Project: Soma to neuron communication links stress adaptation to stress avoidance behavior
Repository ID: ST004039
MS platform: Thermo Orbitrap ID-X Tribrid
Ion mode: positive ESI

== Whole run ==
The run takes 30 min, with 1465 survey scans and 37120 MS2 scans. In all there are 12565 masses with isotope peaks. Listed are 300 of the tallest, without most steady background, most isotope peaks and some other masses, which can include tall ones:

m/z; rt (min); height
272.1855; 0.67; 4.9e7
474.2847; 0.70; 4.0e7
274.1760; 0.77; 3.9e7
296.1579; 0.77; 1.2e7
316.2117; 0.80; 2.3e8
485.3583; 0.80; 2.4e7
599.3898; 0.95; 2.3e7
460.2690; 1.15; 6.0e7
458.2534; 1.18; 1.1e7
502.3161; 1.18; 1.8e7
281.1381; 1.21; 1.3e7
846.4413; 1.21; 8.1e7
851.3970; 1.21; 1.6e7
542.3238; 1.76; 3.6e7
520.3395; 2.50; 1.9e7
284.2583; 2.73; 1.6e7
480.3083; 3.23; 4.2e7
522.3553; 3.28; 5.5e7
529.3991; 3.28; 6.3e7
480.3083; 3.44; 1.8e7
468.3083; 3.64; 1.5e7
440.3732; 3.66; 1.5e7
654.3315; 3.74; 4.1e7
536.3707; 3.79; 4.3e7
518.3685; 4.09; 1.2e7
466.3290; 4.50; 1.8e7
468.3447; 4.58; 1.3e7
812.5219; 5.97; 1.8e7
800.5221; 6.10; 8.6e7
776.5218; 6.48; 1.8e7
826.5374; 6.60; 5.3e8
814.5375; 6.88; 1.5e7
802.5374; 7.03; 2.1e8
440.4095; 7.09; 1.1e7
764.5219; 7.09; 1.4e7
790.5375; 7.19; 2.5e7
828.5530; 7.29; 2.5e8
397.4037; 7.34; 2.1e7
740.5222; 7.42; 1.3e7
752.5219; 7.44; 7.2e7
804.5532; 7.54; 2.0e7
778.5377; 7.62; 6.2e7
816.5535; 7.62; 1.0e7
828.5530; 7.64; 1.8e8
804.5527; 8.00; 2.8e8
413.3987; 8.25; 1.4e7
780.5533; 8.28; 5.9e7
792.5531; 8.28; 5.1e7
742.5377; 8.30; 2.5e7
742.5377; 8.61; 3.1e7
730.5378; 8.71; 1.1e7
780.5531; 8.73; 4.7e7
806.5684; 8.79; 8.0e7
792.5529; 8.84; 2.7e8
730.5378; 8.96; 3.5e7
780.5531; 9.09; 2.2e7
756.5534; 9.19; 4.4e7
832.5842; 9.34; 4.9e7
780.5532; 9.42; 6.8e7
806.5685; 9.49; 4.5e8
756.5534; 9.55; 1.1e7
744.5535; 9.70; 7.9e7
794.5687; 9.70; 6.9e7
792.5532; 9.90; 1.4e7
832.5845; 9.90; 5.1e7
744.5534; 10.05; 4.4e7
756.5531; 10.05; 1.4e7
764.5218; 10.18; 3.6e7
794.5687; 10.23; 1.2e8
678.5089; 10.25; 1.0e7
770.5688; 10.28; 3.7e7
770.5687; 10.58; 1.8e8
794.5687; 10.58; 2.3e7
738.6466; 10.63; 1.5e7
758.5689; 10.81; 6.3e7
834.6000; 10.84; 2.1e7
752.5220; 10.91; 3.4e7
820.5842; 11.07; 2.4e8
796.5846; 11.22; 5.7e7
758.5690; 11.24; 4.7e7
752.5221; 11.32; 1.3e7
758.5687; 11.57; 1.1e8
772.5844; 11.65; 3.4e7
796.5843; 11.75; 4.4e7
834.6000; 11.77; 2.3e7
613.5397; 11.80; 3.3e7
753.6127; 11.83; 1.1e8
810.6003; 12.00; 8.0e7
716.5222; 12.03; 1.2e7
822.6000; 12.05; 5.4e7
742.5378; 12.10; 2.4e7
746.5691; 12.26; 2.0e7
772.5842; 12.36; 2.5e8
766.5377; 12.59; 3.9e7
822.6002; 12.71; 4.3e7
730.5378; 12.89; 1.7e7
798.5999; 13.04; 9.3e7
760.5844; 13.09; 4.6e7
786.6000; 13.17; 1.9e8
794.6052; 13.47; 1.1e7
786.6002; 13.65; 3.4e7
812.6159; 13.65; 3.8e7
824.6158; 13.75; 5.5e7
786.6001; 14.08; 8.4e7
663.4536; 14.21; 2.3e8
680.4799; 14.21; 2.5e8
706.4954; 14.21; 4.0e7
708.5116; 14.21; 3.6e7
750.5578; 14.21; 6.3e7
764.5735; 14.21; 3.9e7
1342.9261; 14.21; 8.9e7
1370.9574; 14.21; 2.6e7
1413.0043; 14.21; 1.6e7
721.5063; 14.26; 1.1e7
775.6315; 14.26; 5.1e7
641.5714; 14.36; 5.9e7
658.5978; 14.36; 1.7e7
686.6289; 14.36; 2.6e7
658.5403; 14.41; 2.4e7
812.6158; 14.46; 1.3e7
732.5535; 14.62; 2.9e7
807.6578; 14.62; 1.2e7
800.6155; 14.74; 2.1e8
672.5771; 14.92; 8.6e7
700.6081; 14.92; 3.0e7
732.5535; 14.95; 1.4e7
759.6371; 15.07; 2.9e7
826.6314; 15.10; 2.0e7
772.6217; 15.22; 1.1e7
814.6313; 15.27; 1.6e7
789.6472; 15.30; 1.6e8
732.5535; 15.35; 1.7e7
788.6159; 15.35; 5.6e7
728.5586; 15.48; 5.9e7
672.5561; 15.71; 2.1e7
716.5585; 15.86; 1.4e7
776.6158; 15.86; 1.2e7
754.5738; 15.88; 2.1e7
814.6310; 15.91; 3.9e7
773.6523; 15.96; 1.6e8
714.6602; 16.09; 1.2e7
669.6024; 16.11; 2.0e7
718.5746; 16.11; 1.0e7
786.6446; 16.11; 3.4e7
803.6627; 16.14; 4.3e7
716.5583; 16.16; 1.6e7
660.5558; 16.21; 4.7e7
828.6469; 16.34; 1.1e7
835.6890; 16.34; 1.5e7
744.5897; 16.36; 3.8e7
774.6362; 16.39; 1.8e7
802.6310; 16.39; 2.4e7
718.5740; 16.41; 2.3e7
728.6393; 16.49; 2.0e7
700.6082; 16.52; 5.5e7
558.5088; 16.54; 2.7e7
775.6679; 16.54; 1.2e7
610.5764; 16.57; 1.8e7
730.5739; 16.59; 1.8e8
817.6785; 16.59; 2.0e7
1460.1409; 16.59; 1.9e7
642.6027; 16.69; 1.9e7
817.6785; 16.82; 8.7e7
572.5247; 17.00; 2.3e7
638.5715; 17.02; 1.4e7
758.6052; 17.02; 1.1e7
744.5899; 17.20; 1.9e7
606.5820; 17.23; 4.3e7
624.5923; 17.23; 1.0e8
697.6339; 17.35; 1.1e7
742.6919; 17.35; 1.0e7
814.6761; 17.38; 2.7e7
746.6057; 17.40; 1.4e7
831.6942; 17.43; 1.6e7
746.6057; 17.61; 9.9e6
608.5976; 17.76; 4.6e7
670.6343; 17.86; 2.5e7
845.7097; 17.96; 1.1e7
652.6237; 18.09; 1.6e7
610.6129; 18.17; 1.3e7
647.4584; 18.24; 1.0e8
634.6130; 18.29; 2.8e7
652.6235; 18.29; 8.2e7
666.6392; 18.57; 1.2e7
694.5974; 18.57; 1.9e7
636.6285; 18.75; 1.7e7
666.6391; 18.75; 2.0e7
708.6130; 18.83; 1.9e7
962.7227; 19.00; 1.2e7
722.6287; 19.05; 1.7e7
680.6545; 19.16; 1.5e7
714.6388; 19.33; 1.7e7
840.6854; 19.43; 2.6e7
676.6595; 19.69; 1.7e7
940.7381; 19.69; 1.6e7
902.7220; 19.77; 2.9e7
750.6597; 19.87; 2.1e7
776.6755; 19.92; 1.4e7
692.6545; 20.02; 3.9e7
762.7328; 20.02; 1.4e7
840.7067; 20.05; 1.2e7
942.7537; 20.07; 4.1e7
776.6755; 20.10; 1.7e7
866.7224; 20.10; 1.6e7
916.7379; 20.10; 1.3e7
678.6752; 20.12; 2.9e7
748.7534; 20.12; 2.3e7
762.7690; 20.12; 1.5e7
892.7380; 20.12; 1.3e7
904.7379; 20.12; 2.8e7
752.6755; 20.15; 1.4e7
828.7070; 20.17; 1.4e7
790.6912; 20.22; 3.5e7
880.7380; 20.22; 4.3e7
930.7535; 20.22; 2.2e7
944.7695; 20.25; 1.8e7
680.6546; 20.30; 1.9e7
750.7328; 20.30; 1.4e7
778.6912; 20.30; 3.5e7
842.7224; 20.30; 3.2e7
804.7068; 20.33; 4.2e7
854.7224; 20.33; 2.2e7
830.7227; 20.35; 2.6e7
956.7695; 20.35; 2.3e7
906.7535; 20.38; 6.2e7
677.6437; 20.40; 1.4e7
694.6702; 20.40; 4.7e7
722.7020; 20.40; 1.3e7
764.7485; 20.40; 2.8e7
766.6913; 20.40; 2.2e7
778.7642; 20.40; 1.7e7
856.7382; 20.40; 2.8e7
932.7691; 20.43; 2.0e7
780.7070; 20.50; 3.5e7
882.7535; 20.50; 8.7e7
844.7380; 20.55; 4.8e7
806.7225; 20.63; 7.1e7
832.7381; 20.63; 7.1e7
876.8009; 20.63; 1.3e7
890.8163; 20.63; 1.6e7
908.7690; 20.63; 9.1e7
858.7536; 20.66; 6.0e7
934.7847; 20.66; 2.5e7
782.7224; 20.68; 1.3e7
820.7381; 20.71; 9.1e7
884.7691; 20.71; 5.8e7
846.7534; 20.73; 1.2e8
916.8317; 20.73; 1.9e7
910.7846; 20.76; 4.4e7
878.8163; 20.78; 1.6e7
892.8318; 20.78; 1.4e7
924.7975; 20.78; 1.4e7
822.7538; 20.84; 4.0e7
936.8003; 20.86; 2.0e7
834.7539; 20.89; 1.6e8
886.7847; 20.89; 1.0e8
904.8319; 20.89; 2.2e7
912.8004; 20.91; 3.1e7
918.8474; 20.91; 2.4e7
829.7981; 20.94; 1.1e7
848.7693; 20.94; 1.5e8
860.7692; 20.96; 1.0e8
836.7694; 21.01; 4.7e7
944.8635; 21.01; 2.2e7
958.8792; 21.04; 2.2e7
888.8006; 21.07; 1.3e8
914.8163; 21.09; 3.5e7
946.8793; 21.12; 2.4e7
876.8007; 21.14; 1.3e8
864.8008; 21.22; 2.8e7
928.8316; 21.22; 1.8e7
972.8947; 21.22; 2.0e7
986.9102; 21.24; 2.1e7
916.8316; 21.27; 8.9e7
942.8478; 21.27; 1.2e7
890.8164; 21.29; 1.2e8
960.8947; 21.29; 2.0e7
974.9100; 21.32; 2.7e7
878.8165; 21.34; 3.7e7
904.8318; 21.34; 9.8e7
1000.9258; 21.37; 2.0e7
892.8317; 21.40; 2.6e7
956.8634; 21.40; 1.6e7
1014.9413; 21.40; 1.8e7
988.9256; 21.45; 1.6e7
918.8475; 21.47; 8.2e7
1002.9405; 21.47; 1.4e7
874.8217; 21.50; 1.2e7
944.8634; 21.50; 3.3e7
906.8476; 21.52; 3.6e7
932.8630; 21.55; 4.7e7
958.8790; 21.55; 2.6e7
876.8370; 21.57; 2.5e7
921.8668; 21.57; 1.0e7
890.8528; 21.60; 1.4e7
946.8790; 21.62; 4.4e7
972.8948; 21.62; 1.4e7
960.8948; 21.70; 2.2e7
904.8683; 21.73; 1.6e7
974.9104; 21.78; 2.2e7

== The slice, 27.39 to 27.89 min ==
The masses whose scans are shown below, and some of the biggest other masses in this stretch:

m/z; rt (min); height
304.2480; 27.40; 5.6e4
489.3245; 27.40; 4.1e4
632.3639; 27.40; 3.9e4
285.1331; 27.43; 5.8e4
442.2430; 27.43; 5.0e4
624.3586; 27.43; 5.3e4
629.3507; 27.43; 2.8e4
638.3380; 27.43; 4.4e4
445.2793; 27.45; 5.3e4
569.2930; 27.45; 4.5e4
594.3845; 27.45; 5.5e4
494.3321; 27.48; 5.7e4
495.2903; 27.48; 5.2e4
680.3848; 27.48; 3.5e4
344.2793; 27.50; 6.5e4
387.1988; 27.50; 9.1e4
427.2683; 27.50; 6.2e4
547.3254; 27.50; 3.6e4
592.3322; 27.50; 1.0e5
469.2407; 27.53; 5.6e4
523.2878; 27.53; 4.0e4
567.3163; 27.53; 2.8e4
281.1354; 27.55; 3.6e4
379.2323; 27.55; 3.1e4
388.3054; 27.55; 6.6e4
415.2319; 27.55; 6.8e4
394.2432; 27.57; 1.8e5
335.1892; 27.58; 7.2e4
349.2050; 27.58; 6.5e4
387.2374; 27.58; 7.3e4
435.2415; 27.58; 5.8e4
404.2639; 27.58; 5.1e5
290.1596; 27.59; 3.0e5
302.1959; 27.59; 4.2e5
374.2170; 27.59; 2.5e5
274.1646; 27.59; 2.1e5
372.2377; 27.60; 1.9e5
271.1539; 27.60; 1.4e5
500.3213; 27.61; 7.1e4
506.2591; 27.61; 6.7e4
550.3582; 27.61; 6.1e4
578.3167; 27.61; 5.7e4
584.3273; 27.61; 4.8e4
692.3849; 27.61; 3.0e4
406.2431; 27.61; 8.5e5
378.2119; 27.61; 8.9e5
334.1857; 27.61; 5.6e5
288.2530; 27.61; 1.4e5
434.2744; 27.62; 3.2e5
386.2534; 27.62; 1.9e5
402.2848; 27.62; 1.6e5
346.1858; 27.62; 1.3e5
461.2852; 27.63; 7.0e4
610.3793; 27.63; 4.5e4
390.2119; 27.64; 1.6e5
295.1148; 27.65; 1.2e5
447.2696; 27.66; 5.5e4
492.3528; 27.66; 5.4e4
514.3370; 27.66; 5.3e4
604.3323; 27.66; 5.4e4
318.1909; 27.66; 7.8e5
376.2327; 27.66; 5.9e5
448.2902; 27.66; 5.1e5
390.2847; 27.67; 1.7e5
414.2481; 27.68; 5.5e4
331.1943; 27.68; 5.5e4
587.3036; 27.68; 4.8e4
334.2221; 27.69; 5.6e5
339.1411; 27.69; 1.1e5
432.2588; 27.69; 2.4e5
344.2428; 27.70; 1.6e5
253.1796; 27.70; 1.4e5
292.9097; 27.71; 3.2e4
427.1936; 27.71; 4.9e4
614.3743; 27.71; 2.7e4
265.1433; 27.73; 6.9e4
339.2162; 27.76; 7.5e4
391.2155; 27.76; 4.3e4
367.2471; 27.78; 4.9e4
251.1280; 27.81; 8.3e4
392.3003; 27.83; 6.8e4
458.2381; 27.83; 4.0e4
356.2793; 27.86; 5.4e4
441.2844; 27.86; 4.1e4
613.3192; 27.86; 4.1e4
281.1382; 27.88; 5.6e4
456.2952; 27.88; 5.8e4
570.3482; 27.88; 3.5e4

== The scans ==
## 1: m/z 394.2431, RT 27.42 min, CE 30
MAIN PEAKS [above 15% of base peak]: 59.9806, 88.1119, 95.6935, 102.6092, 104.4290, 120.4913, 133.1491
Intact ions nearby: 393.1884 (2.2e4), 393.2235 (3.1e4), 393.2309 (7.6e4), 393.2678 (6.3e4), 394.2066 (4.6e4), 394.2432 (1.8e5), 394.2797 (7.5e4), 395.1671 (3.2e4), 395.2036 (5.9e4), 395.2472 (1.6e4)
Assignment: Tentative composition C18H36NO8+. Another ion of the same compound would help confirm this. Some main peaks are unassigned, so the spectrum may be mixed.

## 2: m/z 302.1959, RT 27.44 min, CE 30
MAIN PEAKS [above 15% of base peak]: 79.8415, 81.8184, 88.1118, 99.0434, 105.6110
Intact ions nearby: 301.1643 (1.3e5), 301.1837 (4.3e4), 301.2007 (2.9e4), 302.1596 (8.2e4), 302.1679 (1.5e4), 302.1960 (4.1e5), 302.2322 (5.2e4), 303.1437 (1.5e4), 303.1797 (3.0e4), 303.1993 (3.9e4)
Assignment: Assigned ions: 99.0434 C5H7O2+, 88.1118 C5H14N+. Ion formula C15H28NO5+; adduct and structure open. Some main peaks are unassigned, so the spectrum may be mixed.

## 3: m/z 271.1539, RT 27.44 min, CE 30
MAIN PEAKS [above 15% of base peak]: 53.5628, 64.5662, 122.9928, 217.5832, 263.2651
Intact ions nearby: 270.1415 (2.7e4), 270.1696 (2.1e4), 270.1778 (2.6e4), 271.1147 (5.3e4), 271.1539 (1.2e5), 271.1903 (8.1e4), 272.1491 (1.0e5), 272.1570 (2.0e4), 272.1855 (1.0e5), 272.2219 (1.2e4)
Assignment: Tentative composition C14H23O5+. This scan alone may not settle the call. Some main peaks are unassigned, so the spectrum may be mixed. The spectrum may be mixed.

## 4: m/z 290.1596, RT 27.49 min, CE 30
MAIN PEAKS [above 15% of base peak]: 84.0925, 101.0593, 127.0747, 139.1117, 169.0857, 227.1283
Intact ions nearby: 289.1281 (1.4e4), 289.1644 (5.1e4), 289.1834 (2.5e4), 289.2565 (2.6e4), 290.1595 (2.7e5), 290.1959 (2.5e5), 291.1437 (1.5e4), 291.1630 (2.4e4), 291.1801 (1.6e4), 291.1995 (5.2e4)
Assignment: Ion formula C13H24NO6+; adduct and structure open.

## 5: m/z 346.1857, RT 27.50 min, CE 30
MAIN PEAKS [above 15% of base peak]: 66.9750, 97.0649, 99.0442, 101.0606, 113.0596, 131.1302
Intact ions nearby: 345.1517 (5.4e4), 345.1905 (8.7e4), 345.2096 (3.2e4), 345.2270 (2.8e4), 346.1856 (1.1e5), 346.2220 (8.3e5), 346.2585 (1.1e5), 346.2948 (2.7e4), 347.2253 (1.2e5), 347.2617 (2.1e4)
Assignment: Tentative composition C16H28NO7+. This scan alone may not settle the call. The spectrum may be mixed.

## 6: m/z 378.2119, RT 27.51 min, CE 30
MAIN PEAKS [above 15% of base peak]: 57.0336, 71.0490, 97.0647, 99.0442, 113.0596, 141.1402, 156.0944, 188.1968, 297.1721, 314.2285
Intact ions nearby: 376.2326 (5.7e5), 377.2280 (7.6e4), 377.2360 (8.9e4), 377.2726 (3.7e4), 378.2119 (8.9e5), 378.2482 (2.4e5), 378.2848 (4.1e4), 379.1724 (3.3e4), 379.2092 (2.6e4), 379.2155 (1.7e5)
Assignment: C17H32NO8+; most likely C17H28O8 as [M+NH4]+. No structure assigned. This scan alone may not settle the call.
Structure candidates for C17H28O8 [M+NH4]+, most likely first:
C(OCC(COCC1CO1)(COCC1CO1)COCC1CO1)C1CO1: 34%
CCC(=O)OCC(COC(=O)CC)(COC(=O)CC)COC(=O)CC: 5%
other: 61%

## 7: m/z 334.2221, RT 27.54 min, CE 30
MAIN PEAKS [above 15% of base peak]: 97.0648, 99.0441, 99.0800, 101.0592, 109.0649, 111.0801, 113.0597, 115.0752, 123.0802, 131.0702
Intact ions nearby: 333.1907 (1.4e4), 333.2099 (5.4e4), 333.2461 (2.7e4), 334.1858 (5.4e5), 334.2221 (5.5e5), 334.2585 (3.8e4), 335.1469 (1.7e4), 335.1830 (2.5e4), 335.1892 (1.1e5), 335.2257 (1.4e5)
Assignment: Fragment formulas: 131.0702 C6H11O3+, 115.0752 C6H11O2+, 113.0597 C6H9O2+, 109.0649 C7H9O+, 101.0592 C5H9O2+, 97.0648 C6H9O+. C16H32NO6+; most likely C16H28O6 as [M+NH4]+. No structure assigned. The spectrum may be mixed.

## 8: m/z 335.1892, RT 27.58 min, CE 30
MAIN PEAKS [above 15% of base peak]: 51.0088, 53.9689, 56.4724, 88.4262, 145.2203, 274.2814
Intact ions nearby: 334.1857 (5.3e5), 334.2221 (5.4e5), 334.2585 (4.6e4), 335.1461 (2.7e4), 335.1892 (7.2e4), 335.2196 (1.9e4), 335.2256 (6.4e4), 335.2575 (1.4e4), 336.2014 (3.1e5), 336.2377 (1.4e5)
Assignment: Ion formula C15H28NO7+; adduct and structure open. What was isolated is the M+1 isotope of that ion. The spectrum may be mixed.

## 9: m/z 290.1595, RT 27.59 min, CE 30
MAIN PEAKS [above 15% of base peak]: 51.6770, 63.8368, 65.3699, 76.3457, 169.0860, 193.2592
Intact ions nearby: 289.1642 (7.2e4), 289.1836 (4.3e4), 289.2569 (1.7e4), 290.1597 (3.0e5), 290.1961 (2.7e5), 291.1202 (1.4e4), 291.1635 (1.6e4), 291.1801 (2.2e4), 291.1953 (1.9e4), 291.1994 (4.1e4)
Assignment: Ion formula C13H24NO6+; adduct and structure open. This scan alone may not settle the call. Some main peaks are unassigned, so the spectrum may be mixed.

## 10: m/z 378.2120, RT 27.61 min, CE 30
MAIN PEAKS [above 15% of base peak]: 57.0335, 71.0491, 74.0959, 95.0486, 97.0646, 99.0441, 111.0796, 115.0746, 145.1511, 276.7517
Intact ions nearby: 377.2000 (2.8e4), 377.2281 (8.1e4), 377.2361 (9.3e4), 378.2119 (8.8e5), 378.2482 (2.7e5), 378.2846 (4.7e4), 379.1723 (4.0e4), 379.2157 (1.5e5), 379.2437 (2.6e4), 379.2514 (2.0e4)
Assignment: Peaks explained: 115.0746 C6H11O2+, 99.0441 C5H7O2+, 97.0646 C6H9O+, 74.0959 C4H12N+, 71.0491 C4H7O+, 57.0335 C3H5O+. Tentative composition C17H32NO8+.
Structure candidates for C17H28O8 [M+NH4]+, most likely first:
C(OCC(COCC1CO1)(COCC1CO1)COCC1CO1)C1CO1: 14%
CC(=O)CCC(=O)OCCCCOC(=O)CCC1(C)OCC(CO)O1: 3%
other: 83%

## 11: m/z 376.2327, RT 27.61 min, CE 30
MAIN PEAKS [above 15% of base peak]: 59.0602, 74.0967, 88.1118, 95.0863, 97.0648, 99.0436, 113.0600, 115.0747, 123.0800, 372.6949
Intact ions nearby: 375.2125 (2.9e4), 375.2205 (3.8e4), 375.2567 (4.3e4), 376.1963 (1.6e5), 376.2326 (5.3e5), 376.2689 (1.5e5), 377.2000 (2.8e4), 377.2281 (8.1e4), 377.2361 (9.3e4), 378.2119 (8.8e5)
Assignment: Peaks explained: 123.0800 C8H11O+, 113.0600 C6H9O2+, 99.0436 C5H7O2+, 97.0648 C6H9O+. Tentative composition C18H34NO7+.

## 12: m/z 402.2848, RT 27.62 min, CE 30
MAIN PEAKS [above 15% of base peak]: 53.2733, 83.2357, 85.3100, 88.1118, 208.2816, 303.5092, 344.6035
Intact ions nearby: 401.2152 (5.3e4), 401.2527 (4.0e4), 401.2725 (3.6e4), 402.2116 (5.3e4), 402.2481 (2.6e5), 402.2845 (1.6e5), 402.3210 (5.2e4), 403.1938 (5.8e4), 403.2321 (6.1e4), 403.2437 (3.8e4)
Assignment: Ion formula C21H40NO6+; adduct and structure open. This scan alone may not settle the call. Some main peaks are unassigned, so the spectrum may be mixed. The spectrum may be mixed.

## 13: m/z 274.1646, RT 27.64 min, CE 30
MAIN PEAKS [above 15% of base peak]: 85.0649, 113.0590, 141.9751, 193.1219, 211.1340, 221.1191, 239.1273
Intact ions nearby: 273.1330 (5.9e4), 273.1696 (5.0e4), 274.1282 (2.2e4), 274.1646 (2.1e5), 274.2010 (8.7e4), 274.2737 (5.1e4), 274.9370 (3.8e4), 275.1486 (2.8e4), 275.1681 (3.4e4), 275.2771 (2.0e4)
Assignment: Assigned product ions: 239.1273 C13H19O4+, 193.1219 C12H17O2+. C13H24NO5+; most likely C13H20O5 as [M+NH4]+. No structure assigned.

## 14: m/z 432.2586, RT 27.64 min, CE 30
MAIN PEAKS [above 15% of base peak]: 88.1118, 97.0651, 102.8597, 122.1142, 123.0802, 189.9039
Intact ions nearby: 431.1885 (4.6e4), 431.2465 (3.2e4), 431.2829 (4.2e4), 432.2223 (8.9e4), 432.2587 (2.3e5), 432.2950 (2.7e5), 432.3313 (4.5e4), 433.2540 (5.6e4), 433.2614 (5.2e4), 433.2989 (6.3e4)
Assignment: Tentative composition C21H38NO8+. This scan alone may not settle the call. The spectrum may be mixed.

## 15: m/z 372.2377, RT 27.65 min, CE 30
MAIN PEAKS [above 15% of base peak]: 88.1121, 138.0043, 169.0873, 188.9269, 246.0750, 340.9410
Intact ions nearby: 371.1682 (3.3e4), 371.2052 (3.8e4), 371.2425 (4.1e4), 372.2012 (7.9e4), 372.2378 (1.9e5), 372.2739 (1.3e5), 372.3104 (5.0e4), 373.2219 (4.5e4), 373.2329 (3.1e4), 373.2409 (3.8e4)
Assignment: Tentative composition C19H34NO6+. Another ion of the same compound would help confirm this. The spectrum may be mixed.

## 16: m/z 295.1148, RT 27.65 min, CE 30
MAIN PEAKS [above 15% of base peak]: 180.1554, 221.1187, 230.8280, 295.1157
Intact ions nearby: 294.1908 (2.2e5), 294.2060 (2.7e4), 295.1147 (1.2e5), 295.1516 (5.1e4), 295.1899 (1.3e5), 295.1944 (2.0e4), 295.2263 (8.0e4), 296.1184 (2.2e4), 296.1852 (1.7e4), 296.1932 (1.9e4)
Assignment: Tentative composition C13H20NaO6+. Another ion of the same compound would help confirm this. The spectrum may be mixed.

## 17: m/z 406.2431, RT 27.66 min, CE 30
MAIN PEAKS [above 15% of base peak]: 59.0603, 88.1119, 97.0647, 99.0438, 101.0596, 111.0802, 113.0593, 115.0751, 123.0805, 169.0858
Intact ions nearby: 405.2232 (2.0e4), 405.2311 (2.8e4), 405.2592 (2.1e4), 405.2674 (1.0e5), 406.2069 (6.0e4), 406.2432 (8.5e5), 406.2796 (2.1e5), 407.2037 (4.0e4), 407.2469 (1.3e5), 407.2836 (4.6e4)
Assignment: Fragments: 101.0596 C5H9O2+, 99.0438 C5H7O2+, 97.0647 C6H9O+. Ion formula C19H36NO8+; adduct and structure open.

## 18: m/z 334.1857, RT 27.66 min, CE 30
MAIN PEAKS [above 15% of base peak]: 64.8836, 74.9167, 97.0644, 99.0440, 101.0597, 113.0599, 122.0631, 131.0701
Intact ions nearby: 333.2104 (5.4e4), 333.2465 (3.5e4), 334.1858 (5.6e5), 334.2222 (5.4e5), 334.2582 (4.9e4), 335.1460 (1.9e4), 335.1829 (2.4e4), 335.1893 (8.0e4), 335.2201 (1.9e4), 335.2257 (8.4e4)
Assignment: Fragment formulas: 113.0599 C6H9O2+, 101.0597 C5H9O2+, 99.0440 C5H7O2+, 97.0644 C6H9O+. C15H28NO7+; most likely C15H24O7 as [M+NH4]+. No structure assigned. The spectrum may be mixed.

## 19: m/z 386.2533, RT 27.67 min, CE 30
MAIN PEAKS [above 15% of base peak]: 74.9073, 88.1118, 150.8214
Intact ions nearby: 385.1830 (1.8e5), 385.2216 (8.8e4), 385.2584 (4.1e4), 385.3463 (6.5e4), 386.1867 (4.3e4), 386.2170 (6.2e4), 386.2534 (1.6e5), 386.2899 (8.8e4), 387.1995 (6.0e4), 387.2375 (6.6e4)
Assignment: Tentative composition C20H36NO6+. The spectrum may be mixed.

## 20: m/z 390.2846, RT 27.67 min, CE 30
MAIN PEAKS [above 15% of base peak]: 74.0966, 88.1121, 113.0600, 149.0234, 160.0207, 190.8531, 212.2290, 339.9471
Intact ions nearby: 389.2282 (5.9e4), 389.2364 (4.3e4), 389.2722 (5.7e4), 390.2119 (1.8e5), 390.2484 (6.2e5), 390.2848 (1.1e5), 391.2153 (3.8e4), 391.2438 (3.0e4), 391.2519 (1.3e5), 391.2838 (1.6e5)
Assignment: Tentative composition C20H40NO6+. This scan alone may not settle the call. The spectrum may be mixed.

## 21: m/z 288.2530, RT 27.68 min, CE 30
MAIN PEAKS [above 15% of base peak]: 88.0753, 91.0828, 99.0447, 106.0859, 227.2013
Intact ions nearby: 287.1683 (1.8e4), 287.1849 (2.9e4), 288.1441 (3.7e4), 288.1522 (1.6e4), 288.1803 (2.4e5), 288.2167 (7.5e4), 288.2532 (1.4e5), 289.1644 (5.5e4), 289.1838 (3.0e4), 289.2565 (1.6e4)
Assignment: Assigned ions: 106.0859 C4H12NO2+, 99.0447 C5H7O2+, 88.0753 C4H10NO+. Lauryl diethanolamide, CCCCCCCCCCCC(=O)N(CCO)CCO or a close isomer (C16H33NO3, [M+H]+).
Structure candidates for C16H33NO3 [M+H]+, most likely first:
Lauryl diethanolamide, CCCCCCCCCCCC(=O)N(CCO)CCO: 16%
other: 84%

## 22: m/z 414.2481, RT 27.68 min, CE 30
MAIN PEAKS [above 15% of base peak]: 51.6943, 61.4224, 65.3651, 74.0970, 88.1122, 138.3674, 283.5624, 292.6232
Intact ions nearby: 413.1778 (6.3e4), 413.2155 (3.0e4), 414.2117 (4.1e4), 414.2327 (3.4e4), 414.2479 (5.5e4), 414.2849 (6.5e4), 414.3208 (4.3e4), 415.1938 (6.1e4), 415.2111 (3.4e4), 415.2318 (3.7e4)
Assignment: Tentative composition C21H36NO7+. Another ion of the same compound would help confirm this. Some main peaks are unassigned, so the spectrum may be mixed. The spectrum may be mixed.

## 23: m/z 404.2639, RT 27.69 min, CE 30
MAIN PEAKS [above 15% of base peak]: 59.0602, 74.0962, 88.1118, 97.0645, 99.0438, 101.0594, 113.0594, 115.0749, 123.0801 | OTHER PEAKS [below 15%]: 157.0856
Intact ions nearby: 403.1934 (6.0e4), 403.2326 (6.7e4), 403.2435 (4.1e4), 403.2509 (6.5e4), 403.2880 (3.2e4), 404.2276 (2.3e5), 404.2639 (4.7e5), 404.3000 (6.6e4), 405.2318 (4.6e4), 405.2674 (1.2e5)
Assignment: Assigned ions: 99.0438 C5H7O2+, 97.0645 C6H9O+, 88.1118 C5H14N+. Tentative composition C20H38NO7+.

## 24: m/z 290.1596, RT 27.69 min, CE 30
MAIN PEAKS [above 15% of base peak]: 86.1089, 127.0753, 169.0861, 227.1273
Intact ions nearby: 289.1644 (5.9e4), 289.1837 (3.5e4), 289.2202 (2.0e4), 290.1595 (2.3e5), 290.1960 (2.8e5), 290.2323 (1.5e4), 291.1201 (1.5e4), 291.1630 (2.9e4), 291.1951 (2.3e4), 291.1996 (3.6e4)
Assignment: Assigned ions: 227.1273 C12H19O4+, 169.0861 C9H13O3+, 127.0753 C7H11O2+. Ion formula C13H24NO6+; adduct and structure open.
Structure candidates for C13H23NO6 [M+H]+, most likely first:
diethyl 2-[(2S)-4-methyl-1-nitropentan-2-yl]propanedioate, CCOC(=O)C(C(=O)OCC)C(CC(C)C)C[N+](=O)[O-]: 28%
other: 72%

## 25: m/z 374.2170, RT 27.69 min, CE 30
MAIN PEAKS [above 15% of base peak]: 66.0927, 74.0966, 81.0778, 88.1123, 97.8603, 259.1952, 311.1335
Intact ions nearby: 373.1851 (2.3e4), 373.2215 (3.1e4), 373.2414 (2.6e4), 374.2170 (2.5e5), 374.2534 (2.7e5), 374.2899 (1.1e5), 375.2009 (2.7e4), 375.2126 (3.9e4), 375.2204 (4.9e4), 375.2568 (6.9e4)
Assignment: Tentative composition C18H32NO7+. This scan alone may not settle the call. The spectrum may be mixed.

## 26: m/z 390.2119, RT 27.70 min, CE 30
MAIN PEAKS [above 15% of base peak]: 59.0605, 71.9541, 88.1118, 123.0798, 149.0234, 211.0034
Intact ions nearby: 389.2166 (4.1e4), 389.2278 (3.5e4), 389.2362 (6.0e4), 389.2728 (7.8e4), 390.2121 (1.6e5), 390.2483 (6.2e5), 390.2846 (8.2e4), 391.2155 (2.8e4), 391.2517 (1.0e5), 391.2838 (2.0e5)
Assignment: Tentative composition C18H32NO8+. This scan alone may not settle the call. The spectrum may be mixed.

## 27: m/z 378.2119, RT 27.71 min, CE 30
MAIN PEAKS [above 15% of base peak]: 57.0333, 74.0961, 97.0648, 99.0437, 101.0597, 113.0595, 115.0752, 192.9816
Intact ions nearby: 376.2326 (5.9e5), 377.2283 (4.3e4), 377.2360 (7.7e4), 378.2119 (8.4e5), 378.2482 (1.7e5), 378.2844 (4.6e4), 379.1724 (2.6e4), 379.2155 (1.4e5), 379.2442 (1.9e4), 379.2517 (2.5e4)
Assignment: Assigned ions: 115.0752 C6H11O2+, 99.0437 C5H7O2+. Ion formula C17H32NO8+; adduct and structure open.

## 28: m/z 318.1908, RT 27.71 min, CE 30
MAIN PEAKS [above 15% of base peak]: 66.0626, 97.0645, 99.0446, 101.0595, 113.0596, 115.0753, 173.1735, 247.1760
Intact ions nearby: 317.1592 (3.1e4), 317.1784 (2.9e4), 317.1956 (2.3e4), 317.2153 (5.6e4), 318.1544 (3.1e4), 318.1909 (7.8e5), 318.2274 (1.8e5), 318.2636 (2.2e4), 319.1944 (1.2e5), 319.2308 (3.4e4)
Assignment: Tentative composition C15H28NO6+.

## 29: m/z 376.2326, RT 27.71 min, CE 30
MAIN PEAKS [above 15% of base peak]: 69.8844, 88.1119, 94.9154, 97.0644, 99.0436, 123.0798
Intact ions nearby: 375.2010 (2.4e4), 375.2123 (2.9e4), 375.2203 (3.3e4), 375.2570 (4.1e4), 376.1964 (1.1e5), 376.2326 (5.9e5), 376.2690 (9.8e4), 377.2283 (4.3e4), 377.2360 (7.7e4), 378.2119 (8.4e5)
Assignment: Peaks explained: 123.0798 C8H11O+, 99.0436 C5H7O2+, 88.1119 C5H14N+. Tentative composition C18H34NO7+.

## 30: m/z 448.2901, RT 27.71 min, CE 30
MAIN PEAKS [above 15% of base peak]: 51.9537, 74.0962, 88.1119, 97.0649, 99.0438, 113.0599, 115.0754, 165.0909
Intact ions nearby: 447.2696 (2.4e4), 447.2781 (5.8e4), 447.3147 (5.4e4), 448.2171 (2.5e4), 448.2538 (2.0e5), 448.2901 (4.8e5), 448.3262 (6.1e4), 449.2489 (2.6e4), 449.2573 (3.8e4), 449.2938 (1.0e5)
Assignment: Peaks explained: 99.0438 C5H7O2+, 97.0649 C6H9O+, 88.1119 C5H14N+. Tentative composition C22H42NO8+.

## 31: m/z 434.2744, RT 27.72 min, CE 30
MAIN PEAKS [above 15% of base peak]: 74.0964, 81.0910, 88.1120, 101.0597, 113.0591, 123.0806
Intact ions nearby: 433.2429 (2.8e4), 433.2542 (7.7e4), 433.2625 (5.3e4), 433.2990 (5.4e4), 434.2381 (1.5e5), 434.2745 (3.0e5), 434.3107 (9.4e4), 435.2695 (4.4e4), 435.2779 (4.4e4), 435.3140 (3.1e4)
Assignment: Assigned product ions: 123.0806 C8H11O+, 113.0591 C6H9O2+, 101.0597 C5H9O2+. The ion is best explained as C21H40NO8+.

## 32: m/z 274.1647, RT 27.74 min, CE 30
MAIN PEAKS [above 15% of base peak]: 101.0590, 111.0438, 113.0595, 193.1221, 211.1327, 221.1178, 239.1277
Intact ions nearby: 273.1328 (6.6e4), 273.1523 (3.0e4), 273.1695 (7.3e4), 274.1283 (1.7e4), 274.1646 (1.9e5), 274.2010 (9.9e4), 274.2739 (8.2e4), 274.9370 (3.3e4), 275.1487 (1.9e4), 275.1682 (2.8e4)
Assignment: Fragments: 239.1277 C13H19O4+, 211.1327 C12H19O3+. C13H24NO5+; most likely C13H20O5 as [M+NH4]+. No structure assigned.
Structure candidates for C13H20O5 [M+NH4]+, most likely first:
CC1CC(C)(C2OC(=O)C(C)C(O)C2C)OC1=O: 19%
CC(=O)C1(C)CC2(O)CC(C)(C(C)=O)OC2(C)O1: 8%
other: 73%

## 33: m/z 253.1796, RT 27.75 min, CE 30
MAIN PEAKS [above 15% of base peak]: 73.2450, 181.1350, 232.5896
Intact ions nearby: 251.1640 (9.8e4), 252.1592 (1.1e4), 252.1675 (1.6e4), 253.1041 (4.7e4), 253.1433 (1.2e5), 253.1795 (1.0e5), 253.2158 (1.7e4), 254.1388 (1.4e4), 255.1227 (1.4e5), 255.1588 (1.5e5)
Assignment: Tentative composition C15H25O3+. This scan alone may not settle the call. Some main peaks are unassigned, so the spectrum may be mixed. The spectrum may be mixed.

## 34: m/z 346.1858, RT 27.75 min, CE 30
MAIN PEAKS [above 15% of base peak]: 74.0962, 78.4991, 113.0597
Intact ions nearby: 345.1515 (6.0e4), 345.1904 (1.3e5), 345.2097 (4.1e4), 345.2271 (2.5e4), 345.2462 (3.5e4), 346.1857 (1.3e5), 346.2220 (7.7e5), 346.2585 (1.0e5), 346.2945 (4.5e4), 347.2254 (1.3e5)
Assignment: Tentative composition C16H28NO7+. This scan alone may not settle the call. The spectrum may be mixed.

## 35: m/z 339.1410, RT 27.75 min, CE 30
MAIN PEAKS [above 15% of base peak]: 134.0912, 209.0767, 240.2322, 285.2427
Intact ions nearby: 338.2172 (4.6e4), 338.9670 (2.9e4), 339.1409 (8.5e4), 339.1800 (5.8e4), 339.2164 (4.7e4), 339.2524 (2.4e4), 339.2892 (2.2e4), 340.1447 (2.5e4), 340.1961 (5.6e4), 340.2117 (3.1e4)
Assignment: Ion formula C15H24NaO7+; adduct and structure open. Another ion of the same compound would help confirm this. Some main peaks are unassigned, so the spectrum may be mixed. The spectrum may be mixed.

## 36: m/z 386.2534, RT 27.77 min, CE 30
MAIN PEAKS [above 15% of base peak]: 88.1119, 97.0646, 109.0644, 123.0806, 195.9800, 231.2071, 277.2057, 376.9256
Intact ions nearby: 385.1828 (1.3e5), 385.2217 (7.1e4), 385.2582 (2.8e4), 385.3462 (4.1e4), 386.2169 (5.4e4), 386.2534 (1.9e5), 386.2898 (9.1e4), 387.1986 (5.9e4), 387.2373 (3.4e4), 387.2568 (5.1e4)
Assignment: Tentative composition C20H36NO6+. This scan alone may not settle the call. The spectrum may be mixed.

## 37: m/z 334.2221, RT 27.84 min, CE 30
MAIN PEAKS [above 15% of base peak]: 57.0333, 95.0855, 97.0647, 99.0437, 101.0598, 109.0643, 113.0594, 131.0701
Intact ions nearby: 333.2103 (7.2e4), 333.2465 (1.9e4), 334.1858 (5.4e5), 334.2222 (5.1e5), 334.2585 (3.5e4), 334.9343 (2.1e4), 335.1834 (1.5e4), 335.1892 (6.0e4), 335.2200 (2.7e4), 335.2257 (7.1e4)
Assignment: Assigned ions: 113.0594 C6H9O2+, 99.0437 C5H7O2+, 97.0647 C6H9O+. Ion formula C16H32NO6+; adduct and structure open.

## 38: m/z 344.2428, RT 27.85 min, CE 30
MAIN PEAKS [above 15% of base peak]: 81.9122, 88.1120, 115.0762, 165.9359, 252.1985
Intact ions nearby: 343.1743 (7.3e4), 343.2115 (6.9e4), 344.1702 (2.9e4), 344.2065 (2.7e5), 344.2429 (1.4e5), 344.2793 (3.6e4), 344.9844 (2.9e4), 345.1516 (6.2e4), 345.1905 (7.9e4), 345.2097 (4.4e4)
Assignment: Tentative composition C18H34NO5+. The spectrum may be mixed.

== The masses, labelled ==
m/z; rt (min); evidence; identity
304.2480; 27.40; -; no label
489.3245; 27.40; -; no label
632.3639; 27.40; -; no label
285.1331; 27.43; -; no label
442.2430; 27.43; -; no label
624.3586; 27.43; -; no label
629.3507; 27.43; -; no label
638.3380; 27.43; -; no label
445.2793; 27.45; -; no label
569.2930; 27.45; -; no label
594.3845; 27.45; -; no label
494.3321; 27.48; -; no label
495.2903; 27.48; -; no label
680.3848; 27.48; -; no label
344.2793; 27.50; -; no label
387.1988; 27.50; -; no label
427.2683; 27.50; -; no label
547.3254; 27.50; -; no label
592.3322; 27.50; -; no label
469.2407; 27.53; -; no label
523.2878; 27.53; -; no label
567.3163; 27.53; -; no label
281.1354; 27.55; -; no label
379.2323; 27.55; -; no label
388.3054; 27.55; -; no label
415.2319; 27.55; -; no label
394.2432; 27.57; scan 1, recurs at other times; tentatively C18H36NO8+ (the spectrum may be mixed) (perhaps background, or a peak's tail)
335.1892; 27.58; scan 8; perhaps an isotope peak of C15H28NO7+
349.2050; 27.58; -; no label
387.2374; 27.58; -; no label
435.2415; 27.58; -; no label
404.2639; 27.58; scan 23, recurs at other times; tentatively C20H38NO7+ (perhaps background, or a peak's tail)
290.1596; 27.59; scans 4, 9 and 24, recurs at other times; C13H24NO6+ (perhaps background, or a peak's tail)
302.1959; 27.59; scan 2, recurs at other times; probably C15H28NO5+ (the spectrum may be mixed) (perhaps background, or a peak's tail)
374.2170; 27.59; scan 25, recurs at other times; tentatively C18H32NO7+ (the spectrum may be mixed) (perhaps background, or a peak's tail)
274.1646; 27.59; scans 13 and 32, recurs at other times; probably C13H20O5 [M+NH4]+ (perhaps background, or a peak's tail)
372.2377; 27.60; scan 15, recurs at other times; tentatively C19H34NO6+ (the spectrum may be mixed) (perhaps background, or a peak's tail)
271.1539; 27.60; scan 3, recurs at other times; tentatively C14H23O5+ (the spectrum may be mixed) (perhaps background, or a peak's tail)
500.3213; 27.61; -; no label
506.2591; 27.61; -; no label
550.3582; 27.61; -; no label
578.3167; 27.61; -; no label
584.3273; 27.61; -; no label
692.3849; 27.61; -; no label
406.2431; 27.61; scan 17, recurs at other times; C19H36NO8+ (perhaps background, or a peak's tail)
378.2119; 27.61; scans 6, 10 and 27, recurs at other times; probably C17H28O8 [M+NH4]+ (perhaps background, or a peak's tail)
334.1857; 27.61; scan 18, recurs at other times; probably C15H24O7 [M+NH4]+ (the spectrum may be mixed) (perhaps background, or a peak's tail)
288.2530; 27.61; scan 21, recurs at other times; Lauryl diethanolamide or an isomer, C16H33NO3 [M+H]+, usually a lab contaminant (perhaps background, or a peak's tail)
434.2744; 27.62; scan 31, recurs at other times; C21H40NO8+ (perhaps background, or a peak's tail)
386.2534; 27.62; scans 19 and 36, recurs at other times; tentatively C20H36NO6+ (the spectrum may be mixed) (perhaps background, or a peak's tail)
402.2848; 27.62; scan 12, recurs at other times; probably C21H40NO6+ (the spectrum may be mixed) (perhaps background, or a peak's tail)
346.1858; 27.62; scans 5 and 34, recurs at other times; tentatively C16H28NO7+ (the spectrum may be mixed) (perhaps background, or a peak's tail)
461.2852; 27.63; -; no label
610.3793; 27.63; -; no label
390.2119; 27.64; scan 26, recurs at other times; tentatively C18H32NO8+ (the spectrum may be mixed) (perhaps background, or a peak's tail)
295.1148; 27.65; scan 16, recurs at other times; tentatively C13H20NaO6+ (the spectrum may be mixed) (perhaps background, or a peak's tail)
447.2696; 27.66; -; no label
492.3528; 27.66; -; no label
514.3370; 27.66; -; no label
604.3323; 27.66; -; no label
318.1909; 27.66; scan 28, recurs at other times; tentatively C15H28NO6+ (perhaps background, or a peak's tail)
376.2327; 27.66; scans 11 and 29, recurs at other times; tentatively C18H34NO7+ (perhaps background, or a peak's tail)
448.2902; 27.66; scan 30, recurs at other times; tentatively C22H42NO8+ (perhaps background, or a peak's tail)
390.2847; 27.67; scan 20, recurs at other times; tentatively C20H40NO6+ (the spectrum may be mixed) (perhaps background, or a peak's tail)
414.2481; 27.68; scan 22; tentatively C21H36NO7+ (the spectrum may be mixed)
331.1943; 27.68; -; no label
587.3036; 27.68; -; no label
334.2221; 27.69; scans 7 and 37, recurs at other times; probably C16H28O6 [M+NH4]+ (the spectrum may be mixed) (perhaps background, or a peak's tail)
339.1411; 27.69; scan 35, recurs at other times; probably C15H24NaO7+ (the spectrum may be mixed) (perhaps background, or a peak's tail)
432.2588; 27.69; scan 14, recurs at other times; tentatively C21H38NO8+ (the spectrum may be mixed) (perhaps background, or a peak's tail)
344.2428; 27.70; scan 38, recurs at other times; tentatively C18H34NO5+ (the spectrum may be mixed) (perhaps background, or a peak's tail)
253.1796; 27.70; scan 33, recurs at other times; tentatively C15H25O3+ (the spectrum may be mixed) (perhaps background, or a peak's tail)
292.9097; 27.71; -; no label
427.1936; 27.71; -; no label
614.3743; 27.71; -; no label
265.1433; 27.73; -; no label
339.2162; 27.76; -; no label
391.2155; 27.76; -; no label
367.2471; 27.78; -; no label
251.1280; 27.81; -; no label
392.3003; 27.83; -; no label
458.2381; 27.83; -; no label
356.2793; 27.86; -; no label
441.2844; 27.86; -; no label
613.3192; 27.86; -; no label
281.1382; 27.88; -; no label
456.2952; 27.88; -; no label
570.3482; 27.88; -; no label